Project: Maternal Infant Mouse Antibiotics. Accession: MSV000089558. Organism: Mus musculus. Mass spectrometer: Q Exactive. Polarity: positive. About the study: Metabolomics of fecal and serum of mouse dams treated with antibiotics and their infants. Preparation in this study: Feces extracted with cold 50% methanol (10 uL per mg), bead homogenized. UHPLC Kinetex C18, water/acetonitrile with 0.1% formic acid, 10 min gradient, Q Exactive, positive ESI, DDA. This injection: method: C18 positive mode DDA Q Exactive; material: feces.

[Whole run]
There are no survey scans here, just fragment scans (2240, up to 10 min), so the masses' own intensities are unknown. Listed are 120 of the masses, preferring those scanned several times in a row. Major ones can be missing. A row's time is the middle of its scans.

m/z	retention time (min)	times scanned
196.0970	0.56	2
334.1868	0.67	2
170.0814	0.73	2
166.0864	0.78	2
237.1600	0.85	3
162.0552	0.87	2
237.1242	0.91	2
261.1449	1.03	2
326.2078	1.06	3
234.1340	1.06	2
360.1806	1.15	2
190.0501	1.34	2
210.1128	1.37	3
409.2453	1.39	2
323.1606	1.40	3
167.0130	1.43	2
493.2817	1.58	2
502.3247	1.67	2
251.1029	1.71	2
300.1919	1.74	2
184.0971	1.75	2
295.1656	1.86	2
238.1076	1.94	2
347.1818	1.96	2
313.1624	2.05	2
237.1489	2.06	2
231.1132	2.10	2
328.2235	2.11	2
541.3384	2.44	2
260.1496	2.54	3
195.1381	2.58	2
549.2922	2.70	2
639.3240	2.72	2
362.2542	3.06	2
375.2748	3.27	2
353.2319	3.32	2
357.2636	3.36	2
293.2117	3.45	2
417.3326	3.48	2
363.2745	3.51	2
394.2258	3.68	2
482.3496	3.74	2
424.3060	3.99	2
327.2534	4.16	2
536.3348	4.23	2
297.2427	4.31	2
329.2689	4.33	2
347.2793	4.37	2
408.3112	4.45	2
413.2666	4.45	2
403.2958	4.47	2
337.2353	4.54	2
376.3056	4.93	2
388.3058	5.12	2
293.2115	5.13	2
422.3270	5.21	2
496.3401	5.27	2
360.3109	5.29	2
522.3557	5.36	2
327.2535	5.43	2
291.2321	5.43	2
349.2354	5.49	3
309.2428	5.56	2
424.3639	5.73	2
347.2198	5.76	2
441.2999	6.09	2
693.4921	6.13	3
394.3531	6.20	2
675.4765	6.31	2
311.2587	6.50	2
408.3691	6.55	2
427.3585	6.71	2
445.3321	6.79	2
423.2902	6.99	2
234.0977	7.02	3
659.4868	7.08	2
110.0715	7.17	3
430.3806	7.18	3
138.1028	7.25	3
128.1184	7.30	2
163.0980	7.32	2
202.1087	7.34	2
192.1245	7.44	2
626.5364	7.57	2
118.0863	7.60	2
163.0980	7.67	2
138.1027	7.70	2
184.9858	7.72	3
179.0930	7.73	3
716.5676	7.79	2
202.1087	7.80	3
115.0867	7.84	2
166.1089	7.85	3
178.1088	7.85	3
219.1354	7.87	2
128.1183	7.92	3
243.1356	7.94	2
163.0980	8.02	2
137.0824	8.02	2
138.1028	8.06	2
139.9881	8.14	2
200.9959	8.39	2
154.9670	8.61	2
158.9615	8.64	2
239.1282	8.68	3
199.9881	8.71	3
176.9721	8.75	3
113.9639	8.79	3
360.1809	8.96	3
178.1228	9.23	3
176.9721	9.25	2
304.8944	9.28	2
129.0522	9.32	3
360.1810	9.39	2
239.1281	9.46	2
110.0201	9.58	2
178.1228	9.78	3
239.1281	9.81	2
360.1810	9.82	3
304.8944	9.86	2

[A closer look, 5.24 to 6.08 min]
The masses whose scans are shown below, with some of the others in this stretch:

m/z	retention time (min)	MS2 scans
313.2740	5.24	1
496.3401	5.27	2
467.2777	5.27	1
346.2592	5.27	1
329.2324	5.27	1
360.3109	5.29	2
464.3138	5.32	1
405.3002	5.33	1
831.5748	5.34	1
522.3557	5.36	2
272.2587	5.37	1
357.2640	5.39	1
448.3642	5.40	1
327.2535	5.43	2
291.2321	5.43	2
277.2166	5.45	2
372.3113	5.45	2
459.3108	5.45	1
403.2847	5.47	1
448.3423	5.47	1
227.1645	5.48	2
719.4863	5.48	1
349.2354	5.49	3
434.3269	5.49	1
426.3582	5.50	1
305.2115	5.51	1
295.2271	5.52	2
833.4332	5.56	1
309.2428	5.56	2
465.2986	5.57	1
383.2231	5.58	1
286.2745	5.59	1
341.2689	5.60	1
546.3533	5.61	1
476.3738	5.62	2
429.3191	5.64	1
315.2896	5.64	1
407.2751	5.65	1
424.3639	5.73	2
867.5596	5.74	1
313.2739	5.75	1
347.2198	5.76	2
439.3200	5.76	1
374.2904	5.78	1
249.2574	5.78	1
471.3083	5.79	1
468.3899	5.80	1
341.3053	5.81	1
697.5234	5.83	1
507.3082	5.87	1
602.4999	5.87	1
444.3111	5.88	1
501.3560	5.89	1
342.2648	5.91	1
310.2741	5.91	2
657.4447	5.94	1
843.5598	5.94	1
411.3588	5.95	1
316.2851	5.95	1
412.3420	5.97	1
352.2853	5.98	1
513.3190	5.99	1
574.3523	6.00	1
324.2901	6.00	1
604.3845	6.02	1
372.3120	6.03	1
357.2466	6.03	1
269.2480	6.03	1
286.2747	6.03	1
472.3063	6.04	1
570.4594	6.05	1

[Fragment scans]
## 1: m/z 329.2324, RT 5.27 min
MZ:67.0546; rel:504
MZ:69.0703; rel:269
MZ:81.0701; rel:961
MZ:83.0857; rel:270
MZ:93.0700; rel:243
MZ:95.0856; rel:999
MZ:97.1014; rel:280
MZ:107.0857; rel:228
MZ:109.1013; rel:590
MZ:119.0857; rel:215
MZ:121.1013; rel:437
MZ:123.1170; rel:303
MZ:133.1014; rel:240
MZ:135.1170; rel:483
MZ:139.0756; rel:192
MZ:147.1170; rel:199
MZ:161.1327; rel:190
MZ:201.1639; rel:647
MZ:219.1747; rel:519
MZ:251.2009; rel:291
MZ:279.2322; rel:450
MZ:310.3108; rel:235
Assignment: Ion C18H33O5+, likely [M+H]+ of C18H32O5; structure open.
Peak assignments:
- 251.2009 = C16H27O2+ (C2H6O3 lost)
- 219.1747 = C15H23O+
- 201.1639 = C15H21+
- 161.1327 = C12H17+
- 147.1170 = C11H15+
- 139.0756 = C8H11O2+
- 123.1170 = C9H15+
- 119.0857 = C9H11+
- 109.1013 = C8H13+
- 107.0857 = C8H11+
- 97.1014 = C7H13+
- 95.0856 = C7H11+
- 93.0700 = C7H9+
- 83.0857 = C6H11+
- 81.0701 = C6H9+
- 69.0703 = C5H9+
- 67.0546 = C5H7+

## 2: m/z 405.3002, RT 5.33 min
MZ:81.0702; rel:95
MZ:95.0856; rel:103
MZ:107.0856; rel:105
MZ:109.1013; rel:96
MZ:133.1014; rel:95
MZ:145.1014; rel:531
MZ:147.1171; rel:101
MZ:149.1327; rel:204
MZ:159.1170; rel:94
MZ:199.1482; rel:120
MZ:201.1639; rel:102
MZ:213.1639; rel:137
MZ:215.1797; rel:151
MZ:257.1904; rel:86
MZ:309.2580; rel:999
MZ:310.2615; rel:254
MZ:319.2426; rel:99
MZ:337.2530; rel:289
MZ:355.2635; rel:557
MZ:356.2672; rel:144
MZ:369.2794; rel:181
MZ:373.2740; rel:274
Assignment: [M+H]+ of methyl (3alpha)-3-hydroxy-12-oxocholan-24-oate (C25H40O4); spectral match. COC(=O)CCC(C)C1CCC2C3CCC4CC(O)CCC4(C)C3CC(=O)C12C.
Peak assignments:
- 373.2740 = C24H37O3+ (CH4O lost)
- 369.2794 = C25H37O2+ (2 H2O lost)
- 355.2635 = C24H35O2+
- 337.2530 = C24H33O+
- 319.2426 = C24H31+
- 309.2580 = C23H33+
- 215.1797 = C16H23+
- 213.1639 = C16H21+
- 201.1639 = C15H21+
- 199.1482 = C15H19+
- 159.1170 = C12H15+
- 149.1327 = C11H17+
- 147.1171 = C11H15+
- 145.1014 = C11H13+
- 109.1013 = C8H13+
- 107.0856 = C8H11+
- 95.0856 = C7H11+
- 81.0702 = C6H9+

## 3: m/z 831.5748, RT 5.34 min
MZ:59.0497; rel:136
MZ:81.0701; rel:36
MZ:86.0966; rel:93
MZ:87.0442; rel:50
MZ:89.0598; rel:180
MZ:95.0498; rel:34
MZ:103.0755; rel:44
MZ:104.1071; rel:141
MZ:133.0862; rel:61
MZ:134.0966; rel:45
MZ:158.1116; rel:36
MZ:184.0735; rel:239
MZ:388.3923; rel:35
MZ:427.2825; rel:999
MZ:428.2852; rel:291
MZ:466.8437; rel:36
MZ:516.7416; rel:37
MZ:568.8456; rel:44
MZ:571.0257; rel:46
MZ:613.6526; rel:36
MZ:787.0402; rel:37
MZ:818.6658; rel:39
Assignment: Appears at about the same time as scan 2, and together they fit one molecule, C25H40O4, as [M+H]+ there and [2M+Na]+ here. methyl (3alpha)-3-hydroxy-12-oxocholan-24-oate, COC(=O)CCC(C)C1CCC2C3CCC4CC(O)CCC4(C)C3CC(=O)C12C or a close isomer (C25H40O4, [2M+Na]+). Class: Steroids and steroid derivatives. This ion alone may not settle the call.
Peak assignments:
- 427.2825 = C25H40NaO4+
- 103.0755 = C5H11O2+
- 87.0442 = C4H7O2+
- 59.0497 = C3H7O+

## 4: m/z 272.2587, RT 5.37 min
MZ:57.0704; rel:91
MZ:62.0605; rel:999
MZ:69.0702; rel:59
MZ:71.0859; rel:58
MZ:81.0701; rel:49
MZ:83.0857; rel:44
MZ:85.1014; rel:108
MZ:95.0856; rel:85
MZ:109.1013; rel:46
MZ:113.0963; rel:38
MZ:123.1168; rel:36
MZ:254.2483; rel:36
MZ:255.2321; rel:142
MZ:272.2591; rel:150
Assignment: [M+H]+ of NAE 14:0, C16H33NO2 (rule-based lipid annotation).
Peak assignments:
- 272.2591 = precursor
- 255.2321 = C16H31O2+ (NH3 lost)
- 109.1013 = C8H13+
- 95.0856 = C7H11+
- 85.1014 = C6H13+
- 83.0857 = C6H11+
- 81.0701 = C6H9+
- 71.0859 = C5H11+
- 69.0702 = C5H9+
- 62.0605 = C2H8NO+
- 57.0704 = C4H9+

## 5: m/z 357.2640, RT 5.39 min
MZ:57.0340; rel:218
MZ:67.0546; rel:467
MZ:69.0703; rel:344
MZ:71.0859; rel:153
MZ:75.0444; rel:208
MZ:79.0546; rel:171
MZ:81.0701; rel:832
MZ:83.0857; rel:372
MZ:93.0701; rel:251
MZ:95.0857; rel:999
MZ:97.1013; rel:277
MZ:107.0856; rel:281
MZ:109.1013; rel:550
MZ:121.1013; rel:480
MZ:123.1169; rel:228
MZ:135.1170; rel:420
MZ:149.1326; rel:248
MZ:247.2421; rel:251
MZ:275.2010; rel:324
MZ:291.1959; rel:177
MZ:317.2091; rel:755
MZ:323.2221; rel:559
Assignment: Ion C20H37O5+, likely [M+H]+ of C20H36O5; structure open.
Peak assignments:
- 323.2221 = C19H31O4+
- 291.1959 = C18H27O3+
- 275.2010 = C18H27O2+
- 247.2421 = C18H31+
- 149.1326 = C11H17+
- 123.1169 = C9H15+
- 109.1013 = C8H13+
- 107.0856 = C8H11+
- 97.1013 = C7H13+
- 95.0857 = C7H11+
- 93.0701 = C7H9+
- 83.0857 = C6H11+
- 81.0701 = C6H9+
- 79.0546 = C6H7+
- 75.0444 = C3H7O2+
- 71.0859 = C5H11+
- 69.0703 = C5H9+
- 67.0546 = C5H7+
- 57.0340 = C3H5O+

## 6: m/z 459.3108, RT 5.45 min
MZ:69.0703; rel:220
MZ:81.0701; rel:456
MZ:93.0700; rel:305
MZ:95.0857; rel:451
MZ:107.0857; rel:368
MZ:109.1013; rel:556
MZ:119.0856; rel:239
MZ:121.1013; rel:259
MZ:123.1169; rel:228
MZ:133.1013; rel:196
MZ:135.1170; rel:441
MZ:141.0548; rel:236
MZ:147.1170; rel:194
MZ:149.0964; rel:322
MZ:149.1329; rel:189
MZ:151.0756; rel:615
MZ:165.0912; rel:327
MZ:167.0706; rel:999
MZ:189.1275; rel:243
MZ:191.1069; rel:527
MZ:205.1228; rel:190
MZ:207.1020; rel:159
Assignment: The ion is C28H43O5+. Class: Prenol lipids.
Peak assignments:
- 207.1020 = C12H15O3+
- 205.1228 = C13H17O2+
- 191.1069 = C12H15O2+
- 189.1275 = C13H17O+
- 167.0706 = C9H11O3+
- 165.0912 = C10H13O2+
- 151.0756 = C9H11O2+
- 149.1329 = C11H17+
- 149.0964 = C10H13O+
- 147.1170 = C11H15+
- 141.0548 = C7H9O3+
- 123.1169 = C9H15+
- 119.0856 = C9H11+
- 109.1013 = C8H13+
- 107.0857 = C8H11+
- 95.0857 = C7H11+
- 93.0700 = C7H9+
- 81.0701 = C6H9+
- 69.0703 = C5H9+

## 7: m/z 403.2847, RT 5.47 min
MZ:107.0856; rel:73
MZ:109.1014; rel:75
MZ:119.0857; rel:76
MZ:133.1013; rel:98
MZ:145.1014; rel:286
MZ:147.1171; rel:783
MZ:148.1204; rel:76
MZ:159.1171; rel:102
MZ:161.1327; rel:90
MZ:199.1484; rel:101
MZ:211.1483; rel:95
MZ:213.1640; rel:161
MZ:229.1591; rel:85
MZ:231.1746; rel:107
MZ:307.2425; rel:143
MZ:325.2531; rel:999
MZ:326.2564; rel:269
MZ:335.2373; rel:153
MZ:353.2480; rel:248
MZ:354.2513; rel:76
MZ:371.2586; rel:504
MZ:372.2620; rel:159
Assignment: The ion is C25H39O4+.
Peak assignments:
- 371.2586 = C24H35O3+ (CH4O lost)
- 353.2480 = C24H33O2+
- 335.2373 = C24H31O+
- 325.2531 = C23H33O+ (C2H6O3 lost)
- 307.2425 = C23H31+
- 231.1746 = C16H23O+
- 229.1591 = C16H21O+
- 213.1640 = C16H21+
- 211.1483 = C16H19+
- 199.1484 = C15H19+
- 161.1327 = C12H17+
- 159.1171 = C12H15+
- 147.1171 = C11H15+
- 145.1014 = C11H13+
- 119.0857 = C9H11+
- 109.1014 = C8H13+
- 107.0856 = C8H11+

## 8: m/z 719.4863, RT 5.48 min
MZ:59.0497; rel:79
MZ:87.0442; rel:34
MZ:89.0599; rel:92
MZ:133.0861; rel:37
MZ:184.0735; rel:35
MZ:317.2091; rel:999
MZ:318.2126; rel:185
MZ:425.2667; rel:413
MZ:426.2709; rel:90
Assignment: Fragments with one fitting formula: 89.0599 C4H9O2+, 59.0497 C3H7O+. Formula: undetermined. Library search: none.

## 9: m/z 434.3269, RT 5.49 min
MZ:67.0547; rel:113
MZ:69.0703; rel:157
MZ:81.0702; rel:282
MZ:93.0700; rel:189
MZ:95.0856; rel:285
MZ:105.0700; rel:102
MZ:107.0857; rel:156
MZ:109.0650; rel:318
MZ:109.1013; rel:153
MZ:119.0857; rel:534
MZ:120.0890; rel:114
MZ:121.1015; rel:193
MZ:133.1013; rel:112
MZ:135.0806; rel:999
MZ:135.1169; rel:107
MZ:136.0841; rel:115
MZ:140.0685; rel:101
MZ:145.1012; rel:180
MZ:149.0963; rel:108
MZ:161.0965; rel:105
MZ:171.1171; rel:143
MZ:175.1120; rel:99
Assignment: The ion is C26H44NO4+.
Peak assignments:
- 175.1120 = C12H15O+
- 171.1171 = C13H15+
- 161.0965 = C11H13O+
- 149.0963 = C10H13O+
- 145.1012 = C11H13+
- 135.0806 = C9H11O+
- 119.0857 = C9H11+
- 109.1013 = C8H13+
- 109.0650 = C7H9O+
- 107.0857 = C8H11+
- 105.0700 = C8H9+
- 95.0856 = C7H11+
- 93.0700 = C7H9+
- 81.0702 = C6H9+
- 69.0703 = C5H9+
- 67.0547 = C5H7+

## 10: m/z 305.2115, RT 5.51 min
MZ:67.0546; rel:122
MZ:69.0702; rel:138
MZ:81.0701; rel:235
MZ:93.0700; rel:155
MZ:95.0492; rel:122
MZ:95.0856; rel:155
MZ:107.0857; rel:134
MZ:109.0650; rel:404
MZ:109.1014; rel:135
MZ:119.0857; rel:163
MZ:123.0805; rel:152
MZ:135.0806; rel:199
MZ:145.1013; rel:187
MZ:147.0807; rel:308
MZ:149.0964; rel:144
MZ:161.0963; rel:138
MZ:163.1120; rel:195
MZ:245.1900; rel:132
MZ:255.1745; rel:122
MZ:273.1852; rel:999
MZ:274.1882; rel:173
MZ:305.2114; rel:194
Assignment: The ion is C19H29O3+.
Peak assignments:
- 305.2114 = precursor
- 273.1852 = C18H25O2+ (CH4O lost)
- 255.1745 = C18H23O+
- 245.1900 = C17H25O+ (C2H4O2 lost)
- 163.1120 = C11H15O+
- 161.0963 = C11H13O+
- 149.0964 = C10H13O+
- 147.0807 = C10H11O+
- 145.1013 = C11H13+
- 135.0806 = C9H11O+
- 123.0805 = C8H11O+
- 119.0857 = C9H11+
- 109.1014 = C8H13+
- 109.0650 = C7H9O+
- 107.0857 = C8H11+
- 95.0856 = C7H11+
- 95.0492 = C6H7O+
- 93.0700 = C7H9+
- 81.0701 = C6H9+
- 69.0702 = C5H9+
- 67.0546 = C5H7+

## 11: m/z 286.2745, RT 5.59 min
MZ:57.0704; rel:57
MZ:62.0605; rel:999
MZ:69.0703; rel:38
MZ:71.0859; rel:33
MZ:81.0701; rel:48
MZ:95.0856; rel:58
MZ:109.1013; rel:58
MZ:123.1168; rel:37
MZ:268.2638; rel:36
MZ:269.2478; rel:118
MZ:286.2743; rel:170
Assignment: Pentadecanoyl Ethanolamide, C17H35NO2, [M+H]+, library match (level 2). SMILES CCCCCCCCCCCCCCC(=O)NCCO Chain isomers are possible.
Peak assignments:
- 286.2743 = precursor
- 269.2478 = C17H33O2+ (NH3 lost)
- 268.2638 = C17H34NO+ (H2O lost)
- 109.1013 = C8H13+
- 95.0856 = C7H11+
- 81.0701 = C6H9+
- 71.0859 = C5H11+
- 69.0703 = C5H9+
- 62.0605 = C2H8NO+
- 57.0704 = C4H9+

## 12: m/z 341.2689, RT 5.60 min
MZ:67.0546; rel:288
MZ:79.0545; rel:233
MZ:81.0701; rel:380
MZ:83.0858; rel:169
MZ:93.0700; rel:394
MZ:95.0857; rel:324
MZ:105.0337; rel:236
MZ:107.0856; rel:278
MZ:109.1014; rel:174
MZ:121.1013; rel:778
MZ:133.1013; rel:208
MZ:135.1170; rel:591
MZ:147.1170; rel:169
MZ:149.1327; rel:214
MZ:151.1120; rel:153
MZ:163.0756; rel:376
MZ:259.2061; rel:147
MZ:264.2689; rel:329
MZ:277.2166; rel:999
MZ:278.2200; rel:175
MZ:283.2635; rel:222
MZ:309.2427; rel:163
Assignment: Ion C20H37O4+, likely [M+H]+ of C20H36O4; structure open. Class: Fatty Acyls.
Peak assignments:
- 309.2427 = C19H33O3+ (CH4O lost)
- 283.2635 = C18H35O2+ (C2H2O2 lost)
- 277.2166 = C18H29O2+
- 259.2061 = C18H27O+
- 163.0756 = C10H11O2+
- 151.1120 = C10H15O+
- 149.1327 = C11H17+
- 147.1170 = C11H15+
- 109.1014 = C8H13+
- 107.0856 = C8H11+
- 105.0337 = C7H5O+
- 95.0857 = C7H11+
- 93.0700 = C7H9+
- 83.0858 = C6H11+
- 81.0701 = C6H9+
- 79.0545 = C6H7+
- 67.0546 = C5H7+
Candidates for C20H36O4 [M+H]+, with the chance of each:
- dimethyl (E)-octadec-9-enedioate, COC(=O)CCCCCCCC=CCCCCCCCC(=O)OC: 43%
- something else: 57%

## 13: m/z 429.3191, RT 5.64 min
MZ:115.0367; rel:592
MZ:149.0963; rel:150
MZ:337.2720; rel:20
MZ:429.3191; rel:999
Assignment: Ion C22H46NaO6+, likely [M+Na]+ of C22H46O6; structure open.
Peak assignments:
- 429.3191 = precursor
- 149.0963 = C10H13O+
- 115.0367 = C3H8NaO3+

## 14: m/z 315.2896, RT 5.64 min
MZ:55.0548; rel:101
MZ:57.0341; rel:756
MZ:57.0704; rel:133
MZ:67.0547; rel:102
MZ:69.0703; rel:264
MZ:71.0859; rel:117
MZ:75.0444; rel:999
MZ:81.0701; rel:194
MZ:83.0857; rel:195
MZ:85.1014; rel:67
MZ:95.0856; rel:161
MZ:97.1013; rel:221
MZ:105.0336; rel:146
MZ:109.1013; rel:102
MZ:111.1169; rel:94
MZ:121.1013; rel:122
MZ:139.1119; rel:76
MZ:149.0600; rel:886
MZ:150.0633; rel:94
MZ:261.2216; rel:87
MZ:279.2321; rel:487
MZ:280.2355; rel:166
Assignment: Ion C19H39O3+, likely [M+H]+ of C19H38O3; structure open.
Peak assignments:
- 139.1119 = C9H15O+
- 111.1169 = C8H15+
- 109.1013 = C8H13+
- 97.1013 = C7H13+
- 95.0856 = C7H11+
- 85.1014 = C6H13+
- 83.0857 = C6H11+
- 81.0701 = C6H9+
- 75.0444 = C3H7O2+
- 71.0859 = C5H11+
- 69.0703 = C5H9+
- 67.0547 = C5H7+
- 57.0704 = C4H9+
- 57.0341 = C3H5O+
- 55.0548 = C4H7+

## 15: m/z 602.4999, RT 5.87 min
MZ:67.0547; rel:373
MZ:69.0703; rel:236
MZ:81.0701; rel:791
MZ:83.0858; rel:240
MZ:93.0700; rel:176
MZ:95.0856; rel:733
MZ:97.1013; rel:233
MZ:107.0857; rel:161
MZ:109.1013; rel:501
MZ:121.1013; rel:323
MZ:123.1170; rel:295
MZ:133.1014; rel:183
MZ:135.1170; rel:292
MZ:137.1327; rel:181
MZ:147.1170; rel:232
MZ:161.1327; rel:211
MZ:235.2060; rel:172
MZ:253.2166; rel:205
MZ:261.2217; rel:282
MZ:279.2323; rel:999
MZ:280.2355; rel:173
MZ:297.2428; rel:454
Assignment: The ion is C34H68NO7+.
Peak assignments:
- 297.2428 = C18H33O3+
- 279.2323 = C18H31O2+
- 261.2217 = C18H29O+
- 253.2166 = C16H29O2+
- 235.2060 = C16H27O+
- 161.1327 = C12H17+
- 147.1170 = C11H15+
- 137.1327 = C10H17+
- 123.1170 = C9H15+
- 109.1013 = C8H13+
- 107.0857 = C8H11+
- 97.1013 = C7H13+
- 95.0856 = C7H11+
- 93.0700 = C7H9+
- 83.0858 = C6H11+
- 81.0701 = C6H9+
- 69.0703 = C5H9+
- 67.0547 = C5H7+

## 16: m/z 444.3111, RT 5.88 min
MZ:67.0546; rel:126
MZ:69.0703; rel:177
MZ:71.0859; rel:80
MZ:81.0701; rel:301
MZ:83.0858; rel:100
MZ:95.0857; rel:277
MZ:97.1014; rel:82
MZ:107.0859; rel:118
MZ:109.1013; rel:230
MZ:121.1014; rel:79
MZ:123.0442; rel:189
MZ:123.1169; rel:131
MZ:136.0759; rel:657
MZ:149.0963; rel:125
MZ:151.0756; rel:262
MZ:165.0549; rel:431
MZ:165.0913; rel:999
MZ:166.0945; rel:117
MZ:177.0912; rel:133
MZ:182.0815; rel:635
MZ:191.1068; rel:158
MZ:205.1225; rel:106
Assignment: Ion C27H42NO4+, likely [M+H]+ of C27H41NO4; structure open.
Peak assignments:
- 205.1225 = C13H17O2+
- 191.1068 = C12H15O2+
- 182.0815 = C9H12NO3+
- 177.0912 = C11H13O2+
- 165.0913 = C10H13O2+
- 165.0549 = C9H9O3+
- 151.0756 = C9H11O2+
- 149.0963 = C10H13O+
- 136.0759 = C8H10NO+
- 123.1169 = C9H15+
- 123.0442 = C7H7O2+
- 109.1013 = C8H13+
- 107.0859 = C8H11+
- 97.1014 = C7H13+
- 95.0857 = C7H11+
- 83.0858 = C6H11+
- 81.0701 = C6H9+
- 71.0859 = C5H11+
- 69.0703 = C5H9+
- 67.0546 = C5H7+

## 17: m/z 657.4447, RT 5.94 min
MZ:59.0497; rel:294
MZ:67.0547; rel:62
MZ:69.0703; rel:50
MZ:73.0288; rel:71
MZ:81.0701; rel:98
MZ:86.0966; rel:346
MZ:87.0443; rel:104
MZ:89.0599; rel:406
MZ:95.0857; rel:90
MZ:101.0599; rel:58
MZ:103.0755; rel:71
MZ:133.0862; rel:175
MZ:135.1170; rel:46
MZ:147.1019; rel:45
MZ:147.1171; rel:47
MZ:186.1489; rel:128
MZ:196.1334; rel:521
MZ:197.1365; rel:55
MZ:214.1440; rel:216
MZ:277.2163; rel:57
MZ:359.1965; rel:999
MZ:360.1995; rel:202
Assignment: Likely Enniatin B, CC(C)C1OC(=O)C(C(C)C)N(C)C(=O)C(C(C)C)OC(=O)C(C(C)C)N(C)C(=O)C(C(C)C)OC(=O)C(C(C)C)N(C)C1=O or a close isomer (C33H57N3O9, [M+NH4]+). This scan alone may not settle the call.
Peak assignments:
- 359.1965 = C20H27N2O4+
- 277.2163 = C18H29O2+
- 214.1440 = C11H20NO3+
- 196.1334 = C11H18NO2+
- 186.1489 = C10H20NO2+
- 147.1171 = C11H15+
- 147.1019 = C7H15O3+
- 103.0755 = C5H11O2+
- 101.0599 = C5H9O2+
- 95.0857 = C7H11+
- 87.0443 = C4H7O2+
- 86.0966 = C5H12N+
- 81.0701 = C6H9+
- 73.0288 = C3H5O2+
- 69.0703 = C5H9+
- 67.0547 = C5H7+
- 59.0497 = C3H7O+
Candidates for C33H57N3O9 [M+NH4]+, with the chance of each:
- Enniatin B, CC(C)C1OC(=O)C(C(C)C)N(C)C(=O)C(C(C)C)OC(=O)C(C(C)C)N(C)C(=O)C(C(C)C)OC(=O)C(C(C)C)N(C)C1=O: 25%
- something else: 75%

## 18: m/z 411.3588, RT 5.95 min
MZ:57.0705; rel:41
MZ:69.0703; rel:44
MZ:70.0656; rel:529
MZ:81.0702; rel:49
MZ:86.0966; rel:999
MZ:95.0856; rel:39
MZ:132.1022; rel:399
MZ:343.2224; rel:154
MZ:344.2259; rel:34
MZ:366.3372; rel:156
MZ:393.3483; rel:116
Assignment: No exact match. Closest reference: FA 19:1 amide of leucine ([M+H]+ 410.3629), shifted by +0.9952 (+N -CH). So [M+H]+ of C24H46N2O3. Treat the relationship as a lead only.
Peak assignments:
- 132.1022 = C6H14NO2+
- 95.0856 = C7H11+
- 86.0966 = C5H12N+
- 81.0702 = C6H9+
- 70.0656 = C4H8N+
- 69.0703 = C5H9+
- 57.0705 = C4H9+

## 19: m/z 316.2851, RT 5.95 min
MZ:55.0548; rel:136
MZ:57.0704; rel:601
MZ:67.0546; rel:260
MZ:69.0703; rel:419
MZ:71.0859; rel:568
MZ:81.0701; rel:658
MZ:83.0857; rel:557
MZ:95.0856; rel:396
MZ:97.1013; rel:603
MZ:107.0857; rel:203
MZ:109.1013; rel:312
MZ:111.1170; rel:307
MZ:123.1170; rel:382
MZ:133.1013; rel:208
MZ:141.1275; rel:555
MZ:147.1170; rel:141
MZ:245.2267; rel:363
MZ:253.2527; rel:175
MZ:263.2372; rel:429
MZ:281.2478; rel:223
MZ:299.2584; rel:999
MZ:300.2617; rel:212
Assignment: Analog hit: Neodihydroprotolichesterinic acid | CC1C(=O)OC(CCCCCCCCCC(C)(C)C)C1C(=O)O | [M+NH4]+ | delta -27.9949 | -CO. Formula C18H34O3, [M+NH4]+. The scaffold is a hypothesis.
Peak assignments:
- 299.2584 = C18H35O3+ (NH3 lost)
- 281.2478 = C18H33O2+ (H2O + NH3 lost)
- 263.2372 = C18H31O+ (2 H2O + NH3 lost)
- 253.2527 = C17H33O+ (CH5NO2 lost)
- 245.2267 = C18H29+
- 147.1170 = C11H15+
- 123.1170 = C9H15+
- 111.1170 = C8H15+
- 109.1013 = C8H13+
- 107.0857 = C8H11+
- 97.1013 = C7H13+
- 95.0856 = C7H11+
- 83.0857 = C6H11+
- 81.0701 = C6H9+
- 71.0859 = C5H11+
- 69.0703 = C5H9+
- 67.0546 = C5H7+
- 57.0704 = C4H9+
- 55.0548 = C4H7+

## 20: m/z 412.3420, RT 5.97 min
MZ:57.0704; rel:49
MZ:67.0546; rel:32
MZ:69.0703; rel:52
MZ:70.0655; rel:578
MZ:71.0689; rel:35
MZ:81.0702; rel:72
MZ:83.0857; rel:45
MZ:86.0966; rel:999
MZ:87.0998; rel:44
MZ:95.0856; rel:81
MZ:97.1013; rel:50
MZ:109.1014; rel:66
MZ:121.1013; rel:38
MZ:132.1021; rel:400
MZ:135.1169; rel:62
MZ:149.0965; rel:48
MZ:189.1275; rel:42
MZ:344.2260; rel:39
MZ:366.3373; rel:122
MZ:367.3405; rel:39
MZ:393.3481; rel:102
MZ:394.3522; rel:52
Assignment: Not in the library, but it fragments like FA 18:1 amide of leucine offset by +15.9949 = +O. That gives C24H45NO4 ([M+H]+). The link is tentative.
Peak assignments:
- 366.3373 = C23H44NO2+ (CH2O2 lost)
- 189.1275 = C13H17O+
- 149.0965 = C10H13O+
- 132.1021 = C6H14NO2+
- 109.1014 = C8H13+
- 97.1013 = C7H13+
- 95.0856 = C7H11+
- 86.0966 = C5H12N+
- 83.0857 = C6H11+
- 81.0702 = C6H9+

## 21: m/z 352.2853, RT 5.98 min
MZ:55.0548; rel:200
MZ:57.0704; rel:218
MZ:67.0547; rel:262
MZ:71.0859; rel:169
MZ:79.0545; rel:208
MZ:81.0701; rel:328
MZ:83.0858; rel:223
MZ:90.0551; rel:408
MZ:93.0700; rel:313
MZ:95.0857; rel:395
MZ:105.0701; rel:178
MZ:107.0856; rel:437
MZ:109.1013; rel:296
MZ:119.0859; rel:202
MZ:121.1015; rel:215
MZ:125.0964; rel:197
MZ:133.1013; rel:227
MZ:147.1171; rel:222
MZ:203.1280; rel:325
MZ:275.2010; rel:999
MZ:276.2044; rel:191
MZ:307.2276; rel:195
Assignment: The ion is C21H38NO3+.
Peak assignments:
- 307.2276 = C19H31O3+ (C2H7N lost)
- 275.2010 = C18H27O2+
- 147.1171 = C11H15+
- 125.0964 = C8H13O+
- 119.0859 = C9H11+
- 109.1013 = C8H13+
- 107.0856 = C8H11+
- 105.0701 = C8H9+
- 95.0857 = C7H11+
- 93.0700 = C7H9+
- 90.0551 = C3H8NO2+
- 83.0858 = C6H11+
- 81.0701 = C6H9+
- 79.0545 = C6H7+
- 71.0859 = C5H11+
- 67.0547 = C5H7+
- 57.0704 = C4H9+
- 55.0548 = C4H7+

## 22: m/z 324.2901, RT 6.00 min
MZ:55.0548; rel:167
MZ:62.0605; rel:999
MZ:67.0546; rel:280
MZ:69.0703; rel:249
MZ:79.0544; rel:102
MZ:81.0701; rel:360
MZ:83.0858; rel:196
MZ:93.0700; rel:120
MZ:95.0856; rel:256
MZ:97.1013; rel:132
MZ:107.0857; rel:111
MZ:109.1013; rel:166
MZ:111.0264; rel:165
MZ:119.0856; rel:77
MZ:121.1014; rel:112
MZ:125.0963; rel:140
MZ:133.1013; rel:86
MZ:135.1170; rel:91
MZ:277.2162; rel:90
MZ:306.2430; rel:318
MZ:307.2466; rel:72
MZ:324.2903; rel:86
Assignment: Lipid: NAE 18:2 (C20H37NO2, [M+H]+).
Peak assignments:
- 324.2903 = precursor
- 125.0963 = C8H13O+
- 119.0856 = C9H11+
- 109.1013 = C8H13+
- 107.0857 = C8H11+
- 97.1013 = C7H13+
- 95.0856 = C7H11+
- 93.0700 = C7H9+
- 83.0858 = C6H11+
- 81.0701 = C6H9+
- 79.0544 = C6H7+
- 69.0703 = C5H9+
- 67.0546 = C5H7+
- 62.0605 = C2H8NO+
- 55.0548 = C4H7+

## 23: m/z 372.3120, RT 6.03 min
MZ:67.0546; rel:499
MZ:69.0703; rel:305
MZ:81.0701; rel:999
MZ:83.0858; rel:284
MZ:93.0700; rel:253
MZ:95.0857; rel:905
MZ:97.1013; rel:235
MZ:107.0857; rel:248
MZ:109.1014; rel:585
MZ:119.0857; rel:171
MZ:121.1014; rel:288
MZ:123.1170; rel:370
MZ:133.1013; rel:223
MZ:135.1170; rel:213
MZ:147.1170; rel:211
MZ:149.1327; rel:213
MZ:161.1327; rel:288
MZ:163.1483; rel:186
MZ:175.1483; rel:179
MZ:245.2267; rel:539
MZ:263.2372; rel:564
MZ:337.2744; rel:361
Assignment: Tentative: MG 18:2 (C21H38O4, [M+NH4]+).
Peak assignments:
- 337.2744 = C21H37O3+ (H2O + NH3 lost)
- 263.2372 = C18H31O+
- 245.2267 = C18H29+
- 175.1483 = C13H19+
- 163.1483 = C12H19+
- 161.1327 = C12H17+
- 149.1327 = C11H17+
- 147.1170 = C11H15+
- 123.1170 = C9H15+
- 119.0857 = C9H11+
- 109.1014 = C8H13+
- 107.0857 = C8H11+
- 97.1013 = C7H13+
- 95.0857 = C7H11+
- 93.0700 = C7H9+
- 83.0858 = C6H11+
- 81.0701 = C6H9+

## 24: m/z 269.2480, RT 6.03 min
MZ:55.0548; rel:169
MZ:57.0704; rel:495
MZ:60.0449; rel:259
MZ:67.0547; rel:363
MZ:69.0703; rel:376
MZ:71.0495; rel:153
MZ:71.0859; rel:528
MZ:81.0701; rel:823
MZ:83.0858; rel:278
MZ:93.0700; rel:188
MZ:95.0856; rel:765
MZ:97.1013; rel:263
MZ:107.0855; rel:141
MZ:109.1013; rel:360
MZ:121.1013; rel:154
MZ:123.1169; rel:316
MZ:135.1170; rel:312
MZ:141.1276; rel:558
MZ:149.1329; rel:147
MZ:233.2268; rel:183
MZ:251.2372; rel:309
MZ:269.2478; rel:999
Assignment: The ion is C17H33O2+.
Peak assignments:
- 269.2478 = precursor
- 251.2372 = C17H31O+ (H2O lost)
- 233.2268 = C17H29+ (2 H2O lost)
- 141.1276 = C9H17O+
- 123.1169 = C9H15+
- 109.1013 = C8H13+
- 107.0855 = C8H11+
- 97.1013 = C7H13+
- 95.0856 = C7H11+
- 93.0700 = C7H9+
- 83.0858 = C6H11+
- 81.0701 = C6H9+
- 71.0859 = C5H11+
- 71.0495 = C4H7O+
- 69.0703 = C5H9+
- 67.0547 = C5H7+
- 57.0704 = C4H9+
- 55.0548 = C4H7+

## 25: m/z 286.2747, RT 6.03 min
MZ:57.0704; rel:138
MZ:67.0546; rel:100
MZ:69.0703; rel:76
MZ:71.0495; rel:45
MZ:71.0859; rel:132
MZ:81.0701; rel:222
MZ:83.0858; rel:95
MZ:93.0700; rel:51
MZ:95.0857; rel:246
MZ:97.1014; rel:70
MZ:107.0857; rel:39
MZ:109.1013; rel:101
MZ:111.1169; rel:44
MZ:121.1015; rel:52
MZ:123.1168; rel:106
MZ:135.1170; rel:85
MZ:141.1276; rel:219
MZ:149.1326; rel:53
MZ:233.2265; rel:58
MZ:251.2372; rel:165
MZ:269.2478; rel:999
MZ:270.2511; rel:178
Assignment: The ion is C17H36NO2+.
Peak assignments:
- 269.2478 = C17H33O2+ (NH3 lost)
- 251.2372 = C17H31O+ (H2O + NH3 lost)
- 233.2265 = C17H29+ (2 H2O + NH3 lost)
- 149.1326 = C11H17+
- 141.1276 = C9H17O+
- 123.1168 = C9H15+
- 111.1169 = C8H15+
- 109.1013 = C8H13+
- 97.1014 = C7H13+
- 95.0857 = C7H11+
- 93.0700 = C7H9+
- 83.0858 = C6H11+
- 81.0701 = C6H9+
- 71.0859 = C5H11+
- 71.0495 = C4H7O+
- 69.0703 = C5H9+
- 67.0546 = C5H7+
- 57.0704 = C4H9+

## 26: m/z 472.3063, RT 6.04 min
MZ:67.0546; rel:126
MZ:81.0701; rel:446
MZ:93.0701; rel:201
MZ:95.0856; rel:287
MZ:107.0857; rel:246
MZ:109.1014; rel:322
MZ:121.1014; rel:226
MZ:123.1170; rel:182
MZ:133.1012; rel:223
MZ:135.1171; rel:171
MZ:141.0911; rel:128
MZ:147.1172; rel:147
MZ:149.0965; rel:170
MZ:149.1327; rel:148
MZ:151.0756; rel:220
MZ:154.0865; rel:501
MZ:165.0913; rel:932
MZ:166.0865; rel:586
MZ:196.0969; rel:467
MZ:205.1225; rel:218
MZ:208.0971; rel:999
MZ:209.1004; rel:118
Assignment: The ion is C28H42NO5+.
Peak assignments:
- 208.0971 = C11H14NO3+
- 205.1225 = C13H17O2+
- 196.0969 = C10H14NO3+
- 166.0865 = C9H12NO2+
- 165.0913 = C10H13O2+
- 154.0865 = C8H12NO2+
- 151.0756 = C9H11O2+
- 149.1327 = C11H17+
- 149.0965 = C10H13O+
- 147.1172 = C11H15+
- 141.0911 = C8H13O2+
- 123.1170 = C9H15+
- 109.1014 = C8H13+
- 107.0857 = C8H11+
- 95.0856 = C7H11+
- 93.0701 = C7H9+
- 81.0701 = C6H9+
- 67.0546 = C5H7+

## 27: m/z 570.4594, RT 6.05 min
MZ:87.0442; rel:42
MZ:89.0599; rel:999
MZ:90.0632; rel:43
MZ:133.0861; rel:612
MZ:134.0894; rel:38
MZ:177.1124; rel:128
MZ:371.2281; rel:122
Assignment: Ion C29H64NO9+, likely [M+NH4]+ of C29H60O9; structure open.
Peak assignments:
- 371.2281 = C16H35O9+
- 177.1124 = C8H17O4+
- 89.0599 = C4H9O2+
- 87.0442 = C4H7O2+
Candidates for C29H60O9 [M+NH4]+, with the chance of each:
- CCCCCCCCCCCC(C)OCCOCCOCCOCCOCCOCCOCCOCCO: 26%
- CCCCCCCCCCCCCOCCOCCOCCOCCOCCOCCOCCOCCO: 14%
- CCCCCCCCCCC(CC)OCCOCCOCCOCCOCCOCCOCCOCCO (in silico): 4%
- CCCCCCC(CCCCCC)OCCOCCOCCOCCOCCOCCOCCOCCO (in silico): 3%
- something else: 53%

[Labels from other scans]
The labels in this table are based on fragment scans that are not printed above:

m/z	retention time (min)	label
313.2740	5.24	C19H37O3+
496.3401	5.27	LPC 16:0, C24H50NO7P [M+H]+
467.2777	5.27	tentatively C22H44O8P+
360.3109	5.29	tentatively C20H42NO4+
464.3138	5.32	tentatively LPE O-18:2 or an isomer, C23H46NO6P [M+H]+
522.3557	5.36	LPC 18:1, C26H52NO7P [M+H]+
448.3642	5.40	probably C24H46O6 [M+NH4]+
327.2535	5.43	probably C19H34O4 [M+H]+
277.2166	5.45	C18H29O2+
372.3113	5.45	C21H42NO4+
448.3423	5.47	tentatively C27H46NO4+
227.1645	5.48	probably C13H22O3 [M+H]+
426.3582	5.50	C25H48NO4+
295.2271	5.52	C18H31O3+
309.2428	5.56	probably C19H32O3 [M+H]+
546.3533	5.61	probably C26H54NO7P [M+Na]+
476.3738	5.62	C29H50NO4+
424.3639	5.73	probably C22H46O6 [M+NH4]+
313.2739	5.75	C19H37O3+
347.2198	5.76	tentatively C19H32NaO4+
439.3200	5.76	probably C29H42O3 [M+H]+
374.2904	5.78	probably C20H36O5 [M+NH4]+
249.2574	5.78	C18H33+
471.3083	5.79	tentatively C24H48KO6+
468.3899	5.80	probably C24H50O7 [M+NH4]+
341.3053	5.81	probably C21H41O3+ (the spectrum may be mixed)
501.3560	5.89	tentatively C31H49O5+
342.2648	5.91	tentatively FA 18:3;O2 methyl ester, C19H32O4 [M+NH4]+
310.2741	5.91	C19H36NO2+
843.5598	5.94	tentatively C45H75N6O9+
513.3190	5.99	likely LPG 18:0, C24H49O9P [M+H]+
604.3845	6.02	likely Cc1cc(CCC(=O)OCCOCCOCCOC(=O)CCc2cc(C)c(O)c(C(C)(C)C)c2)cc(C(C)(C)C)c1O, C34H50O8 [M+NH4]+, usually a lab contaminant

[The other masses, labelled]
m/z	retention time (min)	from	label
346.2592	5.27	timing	probably [M+NH4]+ of the molecule that gives 329.2324 (C18H32O5)
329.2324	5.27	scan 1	probably C18H32O5 [M+H]+
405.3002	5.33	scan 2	putatively methyl (3alpha)-3-hydroxy-12-oxocholan-24-oate, C25H40O4 [M+H]+
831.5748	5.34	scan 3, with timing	probably [2M+Na]+ of the molecule that gives 405.3002 (C25H40O4)
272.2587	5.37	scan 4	NAE 14:0, C16H33NO2 [M+H]+
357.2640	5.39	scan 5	probably C20H36O5 [M+H]+
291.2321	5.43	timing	probably [M+H-2H2O]+ of the molecule that gives 327.2535 (C19H34O4)
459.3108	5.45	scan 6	C28H43O5+
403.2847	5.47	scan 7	C25H39O4+
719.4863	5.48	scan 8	not assigned
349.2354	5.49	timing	probably [M+Na]+ of the molecule that gives 327.2535 (C19H34O4)
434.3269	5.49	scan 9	C26H44NO4+
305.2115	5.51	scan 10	C19H29O3+
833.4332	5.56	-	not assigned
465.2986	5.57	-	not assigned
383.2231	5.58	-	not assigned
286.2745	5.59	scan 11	putatively Pentadecanoyl Ethanolamide or an isomer, C17H35NO2 [M+H]+
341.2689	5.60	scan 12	probably C20H36O4 [M+H]+
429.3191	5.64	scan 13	probably C22H46O6 [M+Na]+
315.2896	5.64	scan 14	probably C19H38O3 [M+H]+
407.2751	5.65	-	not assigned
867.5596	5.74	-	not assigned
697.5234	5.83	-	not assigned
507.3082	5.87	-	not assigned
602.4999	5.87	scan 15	C34H68NO7+
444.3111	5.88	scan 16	probably C27H41NO4 [M+H]+
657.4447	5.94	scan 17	likely Enniatin B or an isomer, C33H57N3O9 [M+NH4]+
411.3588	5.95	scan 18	probably C24H46N2O3 [M+H]+
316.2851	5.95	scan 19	probably C18H34O3 [M+NH4]+
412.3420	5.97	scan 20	probably C24H45NO4 [M+H]+
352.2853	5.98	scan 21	C21H38NO3+
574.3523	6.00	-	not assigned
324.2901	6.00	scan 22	NAE 18:2, C20H37NO2 [M+H]+
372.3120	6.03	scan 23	tentatively MG 18:2 or an isomer, C21H38O4 [M+NH4]+
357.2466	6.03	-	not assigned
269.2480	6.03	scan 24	C17H33O2+
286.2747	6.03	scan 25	C17H36NO2+
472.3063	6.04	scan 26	C28H42NO5+
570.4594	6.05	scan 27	probably C29H60O9 [M+NH4]+, in a PEG-type series, so probably a contaminant

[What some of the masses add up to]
- At 5.27 min, 2 masses probably come from one molecule, C18H32O5: 329.2324 [M+H]+ and 346.2592 [M+NH4]+.
- At 5.33 min, 2 masses probably come from one molecule, putatively methyl (3alpha)-3-hydroxy-12-oxocholan-24-oate (C25H40O4): 405.3002 [M+H]+ and 831.5748 [2M+Na]+.
- At 5.43 min, 3 masses probably come from one molecule, C19H34O4: 327.2535 [M+H]+, 349.2354 [M+Na]+ and 291.2321 [M+H-2H2O]+.